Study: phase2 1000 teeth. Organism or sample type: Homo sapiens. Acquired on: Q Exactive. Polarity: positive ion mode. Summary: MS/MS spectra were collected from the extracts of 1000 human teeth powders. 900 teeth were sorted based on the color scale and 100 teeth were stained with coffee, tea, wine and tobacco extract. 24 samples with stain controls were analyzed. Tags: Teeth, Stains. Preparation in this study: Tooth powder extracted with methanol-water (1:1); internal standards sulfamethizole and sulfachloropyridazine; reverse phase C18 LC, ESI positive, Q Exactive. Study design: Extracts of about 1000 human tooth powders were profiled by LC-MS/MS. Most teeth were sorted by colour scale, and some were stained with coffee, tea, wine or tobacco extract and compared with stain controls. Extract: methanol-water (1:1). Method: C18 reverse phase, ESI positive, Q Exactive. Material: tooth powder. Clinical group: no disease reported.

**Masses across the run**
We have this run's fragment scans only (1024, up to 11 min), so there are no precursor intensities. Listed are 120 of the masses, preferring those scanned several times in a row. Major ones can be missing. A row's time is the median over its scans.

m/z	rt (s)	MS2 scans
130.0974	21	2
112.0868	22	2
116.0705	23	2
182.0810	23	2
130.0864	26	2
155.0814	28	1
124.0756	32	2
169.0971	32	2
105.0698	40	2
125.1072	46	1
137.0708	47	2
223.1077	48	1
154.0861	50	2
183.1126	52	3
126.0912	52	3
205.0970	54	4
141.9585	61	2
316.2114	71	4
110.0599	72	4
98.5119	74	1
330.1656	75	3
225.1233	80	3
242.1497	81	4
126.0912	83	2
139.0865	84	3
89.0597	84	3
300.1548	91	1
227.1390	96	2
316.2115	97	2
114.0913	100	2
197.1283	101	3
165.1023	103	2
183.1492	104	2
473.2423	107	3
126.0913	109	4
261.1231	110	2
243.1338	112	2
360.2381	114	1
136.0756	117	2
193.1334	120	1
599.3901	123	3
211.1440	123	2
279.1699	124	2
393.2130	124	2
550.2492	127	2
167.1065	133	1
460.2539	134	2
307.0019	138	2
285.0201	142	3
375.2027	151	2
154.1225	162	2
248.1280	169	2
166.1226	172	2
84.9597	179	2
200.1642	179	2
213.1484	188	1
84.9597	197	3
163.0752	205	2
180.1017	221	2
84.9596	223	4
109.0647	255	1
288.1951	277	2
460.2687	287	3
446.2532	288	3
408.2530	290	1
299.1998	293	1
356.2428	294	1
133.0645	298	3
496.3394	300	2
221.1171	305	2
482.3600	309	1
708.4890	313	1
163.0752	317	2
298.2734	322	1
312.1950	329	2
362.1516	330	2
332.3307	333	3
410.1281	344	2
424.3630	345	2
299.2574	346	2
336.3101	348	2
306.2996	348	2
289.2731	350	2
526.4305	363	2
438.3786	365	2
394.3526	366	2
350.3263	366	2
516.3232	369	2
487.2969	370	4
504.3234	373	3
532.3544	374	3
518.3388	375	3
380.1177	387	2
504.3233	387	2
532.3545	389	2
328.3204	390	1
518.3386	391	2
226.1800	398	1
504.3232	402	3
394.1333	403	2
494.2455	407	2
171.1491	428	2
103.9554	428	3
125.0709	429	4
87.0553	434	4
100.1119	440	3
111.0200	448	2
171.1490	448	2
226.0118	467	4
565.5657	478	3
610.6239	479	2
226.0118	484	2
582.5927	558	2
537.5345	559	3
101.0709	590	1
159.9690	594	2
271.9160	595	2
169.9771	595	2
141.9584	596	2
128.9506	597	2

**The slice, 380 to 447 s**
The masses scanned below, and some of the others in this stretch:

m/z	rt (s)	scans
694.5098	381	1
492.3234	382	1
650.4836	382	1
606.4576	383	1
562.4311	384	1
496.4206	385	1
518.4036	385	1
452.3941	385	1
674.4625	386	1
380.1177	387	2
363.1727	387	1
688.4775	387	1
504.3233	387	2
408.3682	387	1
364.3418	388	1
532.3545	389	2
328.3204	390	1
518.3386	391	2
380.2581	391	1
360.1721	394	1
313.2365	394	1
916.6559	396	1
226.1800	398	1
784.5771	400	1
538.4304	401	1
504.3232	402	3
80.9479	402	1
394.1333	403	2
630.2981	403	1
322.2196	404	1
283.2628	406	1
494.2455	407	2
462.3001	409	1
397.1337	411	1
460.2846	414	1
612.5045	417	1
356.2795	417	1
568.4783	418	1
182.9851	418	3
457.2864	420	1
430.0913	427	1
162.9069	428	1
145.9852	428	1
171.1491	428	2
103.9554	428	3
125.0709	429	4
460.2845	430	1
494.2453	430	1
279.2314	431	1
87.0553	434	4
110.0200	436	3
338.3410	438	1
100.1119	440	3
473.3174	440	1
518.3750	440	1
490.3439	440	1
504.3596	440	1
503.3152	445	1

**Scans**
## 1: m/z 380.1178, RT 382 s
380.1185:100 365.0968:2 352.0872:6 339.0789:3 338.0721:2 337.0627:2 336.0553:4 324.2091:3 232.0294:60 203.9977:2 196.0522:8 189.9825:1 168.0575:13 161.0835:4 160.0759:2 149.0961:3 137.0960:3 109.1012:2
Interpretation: Ranked ion formulas (unconfirmed): C14H22NO11+, score 0.73; C20H24Cl2NO2+, score 0.22. Under C14H22NO11+: fragment formulas: 352.0872 C12H18NO11+, 336.0553 C11H14NO11+, 232.0294 C4H10NO10+, 149.0961 C10H13O+, 137.0960 C9H13O+. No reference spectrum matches.

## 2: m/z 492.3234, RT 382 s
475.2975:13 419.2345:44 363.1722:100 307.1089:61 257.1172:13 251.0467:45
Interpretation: Tentatively bis(2,4-ditert-butylphenyl) hydrogen phosphate, CC(C)(C)c1ccc(OP(=O)(O)Oc2ccc(C(C)(C)C)cc2C(C)(C)C)c(C(C)(C)C)c1 (C28H43O4P, [M+NH4]+). Estimated probability 0.63.
Peak assignments:
  475.2975: C28H44O4P+ (loss of NH3)
  419.2345: C24H36O4P+ (loss of C4H11N)
  363.1722: C20H28O4P+
  307.1089: C16H20O4P+
  251.0467: C12H12O4P+
Candidates for C28H43O4P [M+NH4]+, with the chance of each:
  bis(2,4-ditert-butylphenyl) hydrogen phosphate, CC(C)(C)c1ccc(OP(=O)(O)Oc2ccc(C(C)(C)C)cc2C(C)(C)C)c(C(C)(C)C)c1: 0.63
  bis(2,6-ditert-butylphenyl) hydrogen phosphate, CC(C)(C)c1cccc(C(C)(C)C)c1OP(=O)(O)Oc1c(C(C)(C)C)cccc1C(C)(C)C: 0.04
  bis(3,5-ditert-butylphenyl) hydrogen phosphate, CC(C)(C)c1cc(OP(=O)(O)Oc2cc(C(C)(C)C)cc(C(C)(C)C)c2)cc(C(C)(C)C)c1: 0.03
  other: 0.30

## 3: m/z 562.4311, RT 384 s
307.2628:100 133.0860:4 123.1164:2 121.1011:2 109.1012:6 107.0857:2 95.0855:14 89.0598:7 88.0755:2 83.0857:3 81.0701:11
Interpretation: [M+NH4]+ of C30H56O8; a weak lead is CCCCCC=CCC=CCCCCCCCC(=O)OCCOCCOCCOCCOCCOCCO or something close to it. Estimated probability 0.65.
Peak assignments:
  307.2628: C20H35O2+
  109.1012: C8H13+
  95.0855: C7H11+
  81.0701: C6H9+

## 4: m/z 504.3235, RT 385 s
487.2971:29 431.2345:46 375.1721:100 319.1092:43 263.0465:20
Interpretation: Tentatively CC(C)(C)c1cc2c(c(C(C)(C)C)c1)OP(=O)(O)Oc1c(cc(C(C)(C)C)cc1C(C)(C)C)C2 (C29H43O4P, [M+NH4]+). Estimated probability 0.63.
Peak assignments:
  487.2971: C29H44O4P+ (loss of NH3)
  431.2345: C25H36O4P+ (loss of C4H11N)
  375.1721: C21H28O4P+
  319.1092: C17H20O4P+
  263.0465: C13H12O4P+
Candidates for C29H43O4P [M+NH4]+, with the chance of each:
  CC(C)(C)c1cc2c(c(C(C)(C)C)c1)OP(=O)(O)Oc1c(cc(C(C)(C)C)cc1C(C)(C)C)C2: 0.63
  other: 0.37

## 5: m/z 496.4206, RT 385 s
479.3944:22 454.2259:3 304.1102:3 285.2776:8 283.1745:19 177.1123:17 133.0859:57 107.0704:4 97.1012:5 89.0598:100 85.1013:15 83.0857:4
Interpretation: [M+NH4]+ of C26H54O7; a weak lead is 3,6,9,12,15,18-Hexaoxadotriacontan-1-ol, CCCCCCCCCCCCCCOCCOCCOCCOCCOCCOCCO or something close to it. Estimated probability 0.59.
Peak assignments:
  479.3944: C26H55O7+ (loss of NH3)
  283.1745: C12H27O7+
  97.1012: C7H13+
  85.1013: C6H13+
  83.0857: C6H11+

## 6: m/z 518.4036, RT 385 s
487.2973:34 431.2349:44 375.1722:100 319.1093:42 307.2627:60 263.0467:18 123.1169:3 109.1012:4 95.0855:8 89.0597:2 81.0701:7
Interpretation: Composition C26H57NNaO7+; not identified further. This ion alone may not settle the call. Much of the strong signal is not assigned to this ion.

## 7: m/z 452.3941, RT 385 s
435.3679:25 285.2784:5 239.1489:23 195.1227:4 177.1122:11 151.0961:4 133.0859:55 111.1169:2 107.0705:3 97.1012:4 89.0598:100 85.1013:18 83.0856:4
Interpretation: Likely CCCCCCCCCCCCCCOCCOCCOCCOCCOCCO or a close isomer (C24H50O6, [M+NH4]+). Estimated probability 0.73.
Peak assignments:
  435.3679: C24H51O6+ (loss of NH3)
  239.1489: C10H23O6+
  151.0961: C6H15O4+
  85.1013: C6H13+

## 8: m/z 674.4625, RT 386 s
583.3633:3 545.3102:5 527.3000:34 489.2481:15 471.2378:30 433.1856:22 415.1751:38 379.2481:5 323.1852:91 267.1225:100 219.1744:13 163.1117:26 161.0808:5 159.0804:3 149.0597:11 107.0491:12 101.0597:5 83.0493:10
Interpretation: Likely CC(C)(C)c1cc(CCC(=O)OCC(CO)(CO)COC(=O)CCc2cc(C(C)(C)C)c(O)c(C(C)(C)C)c2)cc(C(C)(C)C)c1O (C39H60O8, [M+NH4]+). Estimated probability 0.77. Class: Benzene and substituted derivatives.
Peak assignments:
  545.3102: C31H45O8+
  489.2481: C27H37O8+
  433.1856: C23H29O8+
  379.2481: C22H35O5+
  323.1852: C18H27O5+
  267.1225: C14H19O5+
  219.1744: C15H23O+ (piece *Cc1cc(C(C)(C)C)c(O)c(C(C)(C)C)c1)
  163.1117: C11H15O+
  161.0808: C7H13O4+
  149.0597: C9H9O2+
  107.0491: C7H7O+ hydroxybenzyl
  101.0597: C5H9O2+
  83.0493: C5H7O+
Candidates for C39H60O8 [M+NH4]+, with the chance of each:
  CC(C)(C)c1cc(CCC(=O)OCC(CO)(CO)COC(=O)CCc2cc(C(C)(C)C)c(O)c(C(C)(C)C)c2)cc(C(C)(C)C)c1O: 0.77
  other: 0.23

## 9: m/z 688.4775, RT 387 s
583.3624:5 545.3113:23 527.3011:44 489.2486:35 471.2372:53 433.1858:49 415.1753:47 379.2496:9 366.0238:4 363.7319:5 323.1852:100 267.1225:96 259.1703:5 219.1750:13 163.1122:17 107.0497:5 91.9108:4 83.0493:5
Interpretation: C40H66NO8+; most likely C40H62O8 as [M+NH4]+. No structure assigned. Estimated probability 0.73.
Peak assignments:
  545.3113: C31H45O8+
  489.2486: C27H37O8+
  433.1858: C23H29O8+
  379.2496: C22H35O5+
  323.1852: C18H27O5+
  267.1225: C14H19O5+
  259.1703: C17H23O2+
  219.1750: C15H23O+
  163.1122: C11H15O+
  107.0497: C7H7O+
  83.0493: C5H7O+

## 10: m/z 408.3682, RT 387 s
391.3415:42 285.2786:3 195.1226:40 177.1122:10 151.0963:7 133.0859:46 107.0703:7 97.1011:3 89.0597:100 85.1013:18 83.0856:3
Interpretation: [M+NH4]+ of C22H46O5; a weak lead is 2-[2-[2-(2-tetradecoxyethoxy)ethoxy]ethoxy]ethanol, CCCCCCCCCCCCCCOCCOCCOCCOCCO or something close to it. Estimated probability 0.69.
Peak assignments:
  391.3415: C22H47O5+ (loss of NH3)
  195.1226: C8H19O5+
  151.0963: C6H15O4+
  107.0703: C4H11O3+
  85.1013: C6H13+

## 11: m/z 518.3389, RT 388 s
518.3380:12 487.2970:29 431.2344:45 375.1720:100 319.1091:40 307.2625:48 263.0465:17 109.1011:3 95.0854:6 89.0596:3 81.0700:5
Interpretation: Neutral losses: CH5N to 487.2970. Low-mass fragments fit 95.0854 C7H11+, 81.0700 C6H9+. Ranked ion formulas (unconfirmed): C30H49NO4P+, score 0.41. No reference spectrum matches.

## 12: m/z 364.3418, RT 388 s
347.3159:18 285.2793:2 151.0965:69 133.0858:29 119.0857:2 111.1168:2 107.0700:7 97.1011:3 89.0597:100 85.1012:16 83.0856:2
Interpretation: [M+NH4]+ of C20H42O4; a weak lead is 2-[2-(2-tetradecoxyethoxy)ethoxy]ethanol, CCCCCCCCCCCCCCOCCOCCOCCO or something close to it. Estimated probability 0.61.
Peak assignments:
  347.3159: C20H43O4+ (loss of NH3)
  151.0965: C6H15O4+
  107.0700: C4H11O3+
  85.1012: C6H13+

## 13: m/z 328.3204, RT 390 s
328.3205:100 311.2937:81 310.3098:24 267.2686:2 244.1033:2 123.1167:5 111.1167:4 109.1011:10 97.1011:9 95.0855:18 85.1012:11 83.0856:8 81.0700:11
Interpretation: Likely NAE 18:0, CCCCCCCCCCCCCCCCCC(=O)NCCO or a close isomer (C20H41NO2, [M+H]+). Estimated probability 0.82.
Peak assignments:
  328.3205: C20H42NO2+ precursor
  311.2937: C20H39O2+ (loss of NH3)
  310.3098: C20H40NO+ (loss of H2O)
  123.1167: C9H15+
  111.1167: C8H15+
  109.1011: C8H13+
  97.1011: C7H13+
  95.0855: C7H11+
  85.1012: C6H13+
  83.0856: C6H11+
  81.0700: C6H9+

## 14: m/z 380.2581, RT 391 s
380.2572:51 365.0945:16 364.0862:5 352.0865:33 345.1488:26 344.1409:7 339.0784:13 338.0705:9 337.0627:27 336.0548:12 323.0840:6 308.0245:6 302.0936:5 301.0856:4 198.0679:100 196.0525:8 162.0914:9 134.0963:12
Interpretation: Tentative composition C25H34NO2+. This ion alone may not settle the call.

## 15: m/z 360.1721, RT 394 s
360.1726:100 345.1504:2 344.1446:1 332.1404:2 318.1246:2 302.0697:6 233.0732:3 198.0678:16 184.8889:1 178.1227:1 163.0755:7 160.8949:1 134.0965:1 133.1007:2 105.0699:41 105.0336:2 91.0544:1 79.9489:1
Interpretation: Ranked ion formulas (unconfirmed): C20H27NO3P+, score 0.56; C21H27ClNO2+, score 0.41. Top candidate: [M+H]+ of C20H26NO3P. Under C20H27NO3P+: fragments: 332.1404 C18H23NO3P+, 318.1246 C17H21NO3P+, 133.1007 C10H13+, 105.0699 C8H9+. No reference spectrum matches.

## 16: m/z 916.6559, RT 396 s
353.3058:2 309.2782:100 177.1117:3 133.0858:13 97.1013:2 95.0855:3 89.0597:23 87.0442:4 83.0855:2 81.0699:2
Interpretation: Likely CCCCCCCCC=CCCCCCCCC(=O)OCCOCCOCCOCCOCCOCCOCCOCCOCCOCCOCCOCCOCCOCCO or a close isomer (C46H90O16, [M+NH4]+). Estimated probability 0.75.
Peak assignments:
  309.2782: C20H37O2+
  133.0858: C6H13O3+
  89.0597: C4H9O2+

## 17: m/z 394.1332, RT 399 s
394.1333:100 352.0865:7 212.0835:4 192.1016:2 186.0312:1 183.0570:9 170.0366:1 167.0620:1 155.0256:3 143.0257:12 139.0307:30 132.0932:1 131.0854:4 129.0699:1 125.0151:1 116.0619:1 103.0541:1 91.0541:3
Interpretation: Neutral losses: C3H6 to 352.0865. Low-mass fragments fit 131.0854 C10H11+, 91.0541 C7H7+. Ranked ion formulas (unconfirmed): C21H26Cl2NO2+, score 0.47. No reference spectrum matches.

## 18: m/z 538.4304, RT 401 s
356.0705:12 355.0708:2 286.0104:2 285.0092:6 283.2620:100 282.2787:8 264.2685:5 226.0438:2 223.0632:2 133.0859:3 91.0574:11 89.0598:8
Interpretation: Low-mass fragments fit 89.0598 C4H9O2+. Ranked ion formulas (unconfirmed): C28H60NO8+, score 0.33. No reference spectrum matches.

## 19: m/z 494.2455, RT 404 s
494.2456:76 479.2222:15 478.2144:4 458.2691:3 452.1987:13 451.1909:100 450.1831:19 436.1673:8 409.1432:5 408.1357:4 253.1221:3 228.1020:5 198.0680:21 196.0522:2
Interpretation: Neutral losses: C3H6 to 452.1987. Ranked ion formulas (unconfirmed): C29H37NO4P+, score 0.12. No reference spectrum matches.

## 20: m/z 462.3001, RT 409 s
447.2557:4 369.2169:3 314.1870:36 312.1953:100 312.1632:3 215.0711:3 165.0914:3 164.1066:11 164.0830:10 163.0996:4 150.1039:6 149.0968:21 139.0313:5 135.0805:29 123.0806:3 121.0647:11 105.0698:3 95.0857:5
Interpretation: Tentative composition C30H40NO3+. Estimated probability 0.51.
Peak assignments:
  314.1870: C20H26O3+•
  312.1953: C20H26NO2+
  164.1066: C10H14NO+
  164.0830: C10H12O2+•
  149.0968: C10H13O+
  135.0805: C9H11O+
  121.0647: C8H9O+
  95.0857: C7H11+

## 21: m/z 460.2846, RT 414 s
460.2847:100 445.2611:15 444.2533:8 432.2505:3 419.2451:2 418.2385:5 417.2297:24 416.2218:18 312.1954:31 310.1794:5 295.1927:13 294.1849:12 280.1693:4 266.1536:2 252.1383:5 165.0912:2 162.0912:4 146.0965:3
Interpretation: Tentative composition C30H38NO3+. This scan alone may not settle the call. Estimated probability 0.79.
Peak assignments:
  460.2847: C30H38NO3+ precursor
  445.2611: C29H35NO3+•
  444.2533: C29H34NO3+ (loss of CH4)
  418.2385: C27H32NO3+ (loss of C3H6)
  417.2297: C27H31NO3+•
  416.2218: C27H30NO3+ (loss of C3H8)
  312.1954: C20H26NO2+
  310.1794: C20H24NO2+
  295.1927: C20H25NO+•
  294.1849: C20H24NO+
  280.1693: C19H22NO+
  266.1536: C18H20NO+
  252.1383: C17H18NO+
  165.0912: C10H13O2+
  162.0912: C10H12NO+
  146.0965: C10H12N+

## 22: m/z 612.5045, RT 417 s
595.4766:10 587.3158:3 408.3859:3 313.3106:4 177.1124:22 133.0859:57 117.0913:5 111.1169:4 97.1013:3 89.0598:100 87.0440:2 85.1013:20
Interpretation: [M+NH4]+ of C32H66O9; a weak lead is CCCCCCCCCCCCCCCCOCCOCCOCCOCCOCCOCCOCCOCCO or something close to it. Estimated probability 0.54.
Peak assignments:
  595.4766: C32H67O9+ (loss of NH3)
  313.3106: C20H41O2+
  117.0913: C6H13O2+
  85.1013: C6H13+

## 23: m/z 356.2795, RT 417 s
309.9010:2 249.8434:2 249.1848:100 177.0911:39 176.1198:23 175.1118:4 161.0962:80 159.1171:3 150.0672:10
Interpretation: Tentative composition C20H38NO4+. Estimated probability 0.78.
Peak assignments:
  177.0911: C11H13O2+
  176.1198: C12H16O+•
  175.1118: C12H15O+
  161.0962: C11H13O+
  150.0672: C9H10O2+•

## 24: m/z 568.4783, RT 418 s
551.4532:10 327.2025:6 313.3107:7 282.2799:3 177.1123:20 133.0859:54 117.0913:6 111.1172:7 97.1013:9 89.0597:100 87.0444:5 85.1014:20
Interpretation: [M+NH4]+ of C30H62O8; a weak lead is CCCCCCCCCCCCCCCCOCCOCCOCCOCCOCCOCCOCCO or something close to it. Estimated probability 0.70. Class: Organooxygen compounds.
Peak assignments:
  551.4532: C30H63O8+ (loss of NH3)
  327.2025: C14H31O8+
  117.0913: C6H13O2+
  111.1172: C8H15+
  97.1013: C7H13+
  87.0444: C4H7O2+
  85.1014: C6H13+

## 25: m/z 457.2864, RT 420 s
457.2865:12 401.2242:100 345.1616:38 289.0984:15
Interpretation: C28H42O3P+; most likely C28H41O3P as [M+H]+. No structure assigned. Estimated probability 0.71.
Peak assignments:
  457.2865: C28H42O3P+ precursor
  401.2242: C24H34O3P+ (loss of C4H8)
  345.1616: C20H26O3P+
  289.0984: C16H18O3P+
Candidates for C28H41O3P [M+H]+, with the chance of each:
  CC(C)(C)c1cc(C(C)(C)C)c2op(O)oc3c(C(C)(C)C)cc(C(C)(C)C)cc3c2c1: 0.27
  other: 0.73

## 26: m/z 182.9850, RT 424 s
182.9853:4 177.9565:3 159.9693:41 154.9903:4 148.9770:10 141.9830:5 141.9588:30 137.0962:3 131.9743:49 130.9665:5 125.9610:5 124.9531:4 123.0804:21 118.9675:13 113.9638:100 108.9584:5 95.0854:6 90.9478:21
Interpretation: Likely inorganic or metal-containing ion. Estimated probability 0.80.

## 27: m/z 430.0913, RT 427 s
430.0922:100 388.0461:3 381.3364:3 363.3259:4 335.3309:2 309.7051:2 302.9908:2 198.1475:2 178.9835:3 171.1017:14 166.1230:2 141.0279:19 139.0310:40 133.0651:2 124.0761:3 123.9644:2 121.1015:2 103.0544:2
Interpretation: Low-mass fragments fit 171.1017 C9H15O3+, 124.0761 C7H10NO+, 103.0544 C8H7+. Formula: undetermined. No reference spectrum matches.

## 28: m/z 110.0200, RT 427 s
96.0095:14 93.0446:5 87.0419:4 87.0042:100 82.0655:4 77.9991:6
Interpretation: Likely inorganic or metal-containing ion. Estimated probability 0.92.

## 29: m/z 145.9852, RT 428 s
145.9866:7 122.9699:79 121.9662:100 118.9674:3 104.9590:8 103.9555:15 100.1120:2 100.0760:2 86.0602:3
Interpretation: Likely inorganic or metal-containing ion. Estimated probability 0.80.

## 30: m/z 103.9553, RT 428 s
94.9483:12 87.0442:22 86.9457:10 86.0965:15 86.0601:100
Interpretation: Formula: undetermined. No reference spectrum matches.

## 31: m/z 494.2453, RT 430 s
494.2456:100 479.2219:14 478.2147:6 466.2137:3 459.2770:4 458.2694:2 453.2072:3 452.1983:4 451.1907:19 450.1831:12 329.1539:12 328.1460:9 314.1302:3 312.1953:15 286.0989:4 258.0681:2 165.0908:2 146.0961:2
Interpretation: Neutral losses: C2H4 to 466.2137, HCl to 458.2694, C3H6 to 452.1983. Low-mass fragments fit 146.0961 C10H12N+. Ranked ion formulas (unconfirmed): C30H37ClNO3+, score 0.10. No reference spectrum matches.

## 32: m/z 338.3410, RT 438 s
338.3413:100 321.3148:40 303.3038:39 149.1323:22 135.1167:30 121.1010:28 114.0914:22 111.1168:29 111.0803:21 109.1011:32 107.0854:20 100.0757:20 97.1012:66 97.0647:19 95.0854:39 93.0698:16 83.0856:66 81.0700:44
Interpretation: C22H44NO+; most likely C22H43NO as [M+H]+. No structure assigned. Estimated probability 0.98. Class: Fatty Acyls.
Peak assignments:
  338.3413: C22H44NO+ precursor
  321.3148: C22H41O+ (loss of NH3)
  303.3038: C22H39+ (loss of H2O + NH3)
  149.1323: C11H17+
  135.1167: C10H15+
  121.1010: C9H13+
  114.0914: C6H12NO+
  111.1168: C8H15+
  111.0803: C7H11O+
  109.1011: C8H13+
  107.0854: C8H11+
  100.0757: C5H10NO+
  97.1012: C7H13+
  97.0647: C6H9O+
  95.0854: C7H11+
  93.0698: C7H9+
  83.0856: C6H11+
  81.0700: C6H9+

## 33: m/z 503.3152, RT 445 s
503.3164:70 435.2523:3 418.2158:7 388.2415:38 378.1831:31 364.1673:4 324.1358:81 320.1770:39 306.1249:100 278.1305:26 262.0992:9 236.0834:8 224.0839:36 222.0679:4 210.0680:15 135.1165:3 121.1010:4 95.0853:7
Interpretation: Low-mass fragments fit 95.0853 C7H11+. Ranked ion formulas (unconfirmed): C33H43O4+, score 0.71. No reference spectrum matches.

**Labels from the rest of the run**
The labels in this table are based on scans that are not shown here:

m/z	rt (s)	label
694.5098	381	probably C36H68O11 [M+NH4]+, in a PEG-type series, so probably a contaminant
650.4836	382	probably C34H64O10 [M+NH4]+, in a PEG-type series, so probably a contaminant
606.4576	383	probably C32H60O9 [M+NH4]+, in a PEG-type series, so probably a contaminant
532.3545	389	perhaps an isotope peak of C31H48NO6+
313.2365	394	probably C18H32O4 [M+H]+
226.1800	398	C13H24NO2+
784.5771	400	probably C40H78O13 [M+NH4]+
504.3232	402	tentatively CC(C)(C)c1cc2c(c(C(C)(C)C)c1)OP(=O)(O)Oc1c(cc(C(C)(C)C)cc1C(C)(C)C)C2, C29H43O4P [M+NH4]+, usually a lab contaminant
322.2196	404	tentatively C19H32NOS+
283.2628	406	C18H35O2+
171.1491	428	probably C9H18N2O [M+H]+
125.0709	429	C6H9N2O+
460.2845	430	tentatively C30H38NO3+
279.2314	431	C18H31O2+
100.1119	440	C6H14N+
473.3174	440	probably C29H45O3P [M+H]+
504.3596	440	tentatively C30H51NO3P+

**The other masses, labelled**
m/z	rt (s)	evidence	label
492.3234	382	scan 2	tentatively bis(2,4-ditert-butylphenyl) hydrogen phosphate, C28H43O4P [M+NH4]+, usually a lab contaminant
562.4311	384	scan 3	tentatively CCCCCC=CCC=CCCCCCCCC(=O)OCCOCCOCCOCCOCCOCCO or an isomer, C30H56O8 [M+NH4]+, usually a lab contaminant
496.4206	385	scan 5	tentatively 3,6,9,12,15,18-Hexaoxadotriacontan-1-ol or an isomer, C26H54O7 [M+NH4]+, usually a lab contaminant
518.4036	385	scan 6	probably C26H57NNaO7+ (the spectrum may be mixed), in a PEG-type series, so probably a contaminant
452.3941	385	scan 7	likely CCCCCCCCCCCCCCOCCOCCOCCOCCOCCO or an isomer, C24H50O6 [M+NH4]+, usually a lab contaminant
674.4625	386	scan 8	likely CC(C)(C)c1cc(CCC(=O)OCC(CO)(CO)COC(=O)CCc2cc(C(C)(C)C)c(O)c(C(C)(C)C)c2)cc(C(C)(C)C)c1O, C39H60O8 [M+NH4]+, usually a lab contaminant
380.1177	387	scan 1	unknown
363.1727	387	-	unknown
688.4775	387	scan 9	probably C40H62O8 [M+NH4]+
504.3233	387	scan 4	tentatively CC(C)(C)c1cc2c(c(C(C)(C)C)c1)OP(=O)(O)Oc1c(cc(C(C)(C)C)cc1C(C)(C)C)C2, C29H43O4P [M+NH4]+, usually a lab contaminant
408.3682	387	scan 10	tentatively 2-[2-[2-(2-tetradecoxyethoxy)ethoxy]ethoxy]ethanol or an isomer, C22H46O5 [M+NH4]+, usually a lab contaminant
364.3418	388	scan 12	tentatively 2-[2-(2-tetradecoxyethoxy)ethoxy]ethanol or an isomer, C20H42O4 [M+NH4]+, usually a lab contaminant
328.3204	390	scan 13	likely NAE 18:0 or an isomer, C20H41NO2 [M+H]+
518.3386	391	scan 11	unknown
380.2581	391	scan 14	tentatively C25H34NO2+
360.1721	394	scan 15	unknown
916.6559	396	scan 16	likely CCCCCCCCC=CCCCCCCCC(=O)OCCOCCOCCOCCOCCOCCOCCOCCOCCOCCOCCOCCOCCOCCO or an isomer, C46H90O16 [M+NH4]+, usually a lab contaminant
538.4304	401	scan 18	unknown
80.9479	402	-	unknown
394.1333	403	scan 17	unknown
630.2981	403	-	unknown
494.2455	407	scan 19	unknown
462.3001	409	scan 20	tentatively C30H40NO3+
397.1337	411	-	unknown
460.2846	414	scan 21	tentatively C30H38NO3+
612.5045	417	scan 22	tentatively CCCCCCCCCCCCCCCCOCCOCCOCCOCCOCCOCCOCCOCCO or an isomer, C32H66O9 [M+NH4]+, usually a lab contaminant
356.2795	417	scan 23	tentatively C20H38NO4+
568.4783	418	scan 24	tentatively CCCCCCCCCCCCCCCCOCCOCCOCCOCCOCCOCCOCCO or an isomer, C30H62O8 [M+NH4]+, usually a lab contaminant
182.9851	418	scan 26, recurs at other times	probably an inorganic or metal-containing ion (perhaps background, or a peak's tail)
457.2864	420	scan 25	probably C28H41O3P [M+H]+
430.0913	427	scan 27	unknown
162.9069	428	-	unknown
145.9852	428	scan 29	probably an inorganic or metal-containing ion
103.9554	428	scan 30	unknown
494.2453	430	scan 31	unknown
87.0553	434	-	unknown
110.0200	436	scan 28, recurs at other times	probably an inorganic or metal-containing ion (perhaps background, or a peak's tail)
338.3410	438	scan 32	probably C22H43NO [M+H]+
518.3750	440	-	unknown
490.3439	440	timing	probably [M+NH4]+ of the molecule that gives 473.3174 (C29H45O3P)
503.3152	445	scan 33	unknown

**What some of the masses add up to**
- At 440 s, 2 masses probably come from one molecule, C29H45O3P: 473.3174 [M+H]+ and 490.3439 [M+NH4]+.